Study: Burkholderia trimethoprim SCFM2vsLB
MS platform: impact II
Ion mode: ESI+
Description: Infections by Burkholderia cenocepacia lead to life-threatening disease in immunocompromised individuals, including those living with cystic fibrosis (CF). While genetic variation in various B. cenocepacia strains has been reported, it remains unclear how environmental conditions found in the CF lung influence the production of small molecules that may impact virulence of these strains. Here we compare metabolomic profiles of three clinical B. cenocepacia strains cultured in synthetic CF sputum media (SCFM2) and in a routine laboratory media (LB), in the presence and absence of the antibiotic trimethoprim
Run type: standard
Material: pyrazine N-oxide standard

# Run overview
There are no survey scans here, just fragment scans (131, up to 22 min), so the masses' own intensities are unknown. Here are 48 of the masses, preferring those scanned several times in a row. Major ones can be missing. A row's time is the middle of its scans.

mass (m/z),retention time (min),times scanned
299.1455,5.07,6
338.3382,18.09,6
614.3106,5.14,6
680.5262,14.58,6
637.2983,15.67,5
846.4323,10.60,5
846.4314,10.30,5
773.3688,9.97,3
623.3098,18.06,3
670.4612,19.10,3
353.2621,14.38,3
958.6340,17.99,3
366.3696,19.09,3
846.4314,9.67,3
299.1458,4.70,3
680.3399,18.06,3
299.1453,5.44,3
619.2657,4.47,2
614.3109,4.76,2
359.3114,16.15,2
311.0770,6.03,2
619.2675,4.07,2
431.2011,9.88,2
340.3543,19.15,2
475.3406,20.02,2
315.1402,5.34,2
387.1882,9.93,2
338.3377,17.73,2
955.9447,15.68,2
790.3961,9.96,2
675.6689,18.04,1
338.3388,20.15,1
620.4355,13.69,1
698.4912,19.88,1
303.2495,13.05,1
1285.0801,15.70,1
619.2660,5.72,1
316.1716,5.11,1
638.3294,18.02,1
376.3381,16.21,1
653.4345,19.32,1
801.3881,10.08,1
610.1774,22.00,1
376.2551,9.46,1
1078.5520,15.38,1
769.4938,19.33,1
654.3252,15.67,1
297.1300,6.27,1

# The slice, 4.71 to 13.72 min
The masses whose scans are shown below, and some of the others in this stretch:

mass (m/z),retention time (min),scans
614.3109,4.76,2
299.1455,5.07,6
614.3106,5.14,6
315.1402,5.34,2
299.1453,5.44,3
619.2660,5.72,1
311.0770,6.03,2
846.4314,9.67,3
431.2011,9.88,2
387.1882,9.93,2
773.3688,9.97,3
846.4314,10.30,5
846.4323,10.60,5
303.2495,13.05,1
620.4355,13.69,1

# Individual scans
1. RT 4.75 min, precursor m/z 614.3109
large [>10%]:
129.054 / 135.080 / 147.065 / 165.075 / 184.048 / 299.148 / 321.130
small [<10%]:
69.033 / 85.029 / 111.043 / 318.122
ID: Tentative formulas, best first: C30H49NO10P+, score 0.12.

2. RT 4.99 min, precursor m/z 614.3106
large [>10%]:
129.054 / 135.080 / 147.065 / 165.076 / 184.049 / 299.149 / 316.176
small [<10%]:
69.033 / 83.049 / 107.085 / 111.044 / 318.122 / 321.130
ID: Tentative formulas, best first: C30H49NO10P+, score 0.11.

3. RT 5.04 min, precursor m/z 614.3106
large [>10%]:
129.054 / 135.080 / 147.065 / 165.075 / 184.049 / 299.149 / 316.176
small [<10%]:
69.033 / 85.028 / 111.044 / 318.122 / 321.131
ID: Best ion formula, uncertain: C31H44N5O8+. Another ion of the same compound would help confirm this.
Peaks:
- m/z 184.049 C10H6N3O+
- m/z 135.080 C9H11O+
- m/z 129.054 C6H9O3+
- m/z 111.044 C6H7O2+
- m/z 69.033 C4H5O+

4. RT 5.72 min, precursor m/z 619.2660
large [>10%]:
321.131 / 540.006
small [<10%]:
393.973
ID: Best ion formula, uncertain: C30H44NaO12+.

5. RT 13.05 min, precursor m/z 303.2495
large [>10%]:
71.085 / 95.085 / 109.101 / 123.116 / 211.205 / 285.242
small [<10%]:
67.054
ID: Tentative formulas, best first: C17H35O4+, score 0.87. If right, neutral C17H34O4, [M+H]+. If C17H35O4+: fragment formulas: 285.242 C17H33O3+, 211.205 C14H27O+, 123.116 C9H15+, 109.101 C8H13+, 95.085 C7H11+, 71.085 C5H11+, 67.054 C5H7+.

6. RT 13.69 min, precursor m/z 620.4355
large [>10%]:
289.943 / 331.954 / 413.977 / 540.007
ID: Best ion formula, uncertain: C32H63NO8P+. This scan alone may not settle the call. Some main peaks are unassigned, so the spectrum may be mixed.

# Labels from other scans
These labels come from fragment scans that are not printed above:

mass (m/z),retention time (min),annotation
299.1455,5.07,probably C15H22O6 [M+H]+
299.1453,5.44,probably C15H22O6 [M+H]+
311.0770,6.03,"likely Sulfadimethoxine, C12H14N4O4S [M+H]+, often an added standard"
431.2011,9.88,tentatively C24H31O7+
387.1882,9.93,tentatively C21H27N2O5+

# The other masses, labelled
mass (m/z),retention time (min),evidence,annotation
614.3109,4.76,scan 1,unknown
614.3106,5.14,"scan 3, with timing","tentatively C31H44N5O8+, though it may just be [2M+NH4]+ of the molecule that gives 299.1455 (C15H22O6)"
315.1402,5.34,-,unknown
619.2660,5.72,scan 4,tentatively C30H44NaO12+
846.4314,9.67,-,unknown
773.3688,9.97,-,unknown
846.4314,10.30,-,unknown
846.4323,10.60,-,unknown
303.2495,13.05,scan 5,unknown
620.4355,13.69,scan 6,tentatively C32H63NO8P+ (the spectrum may be mixed)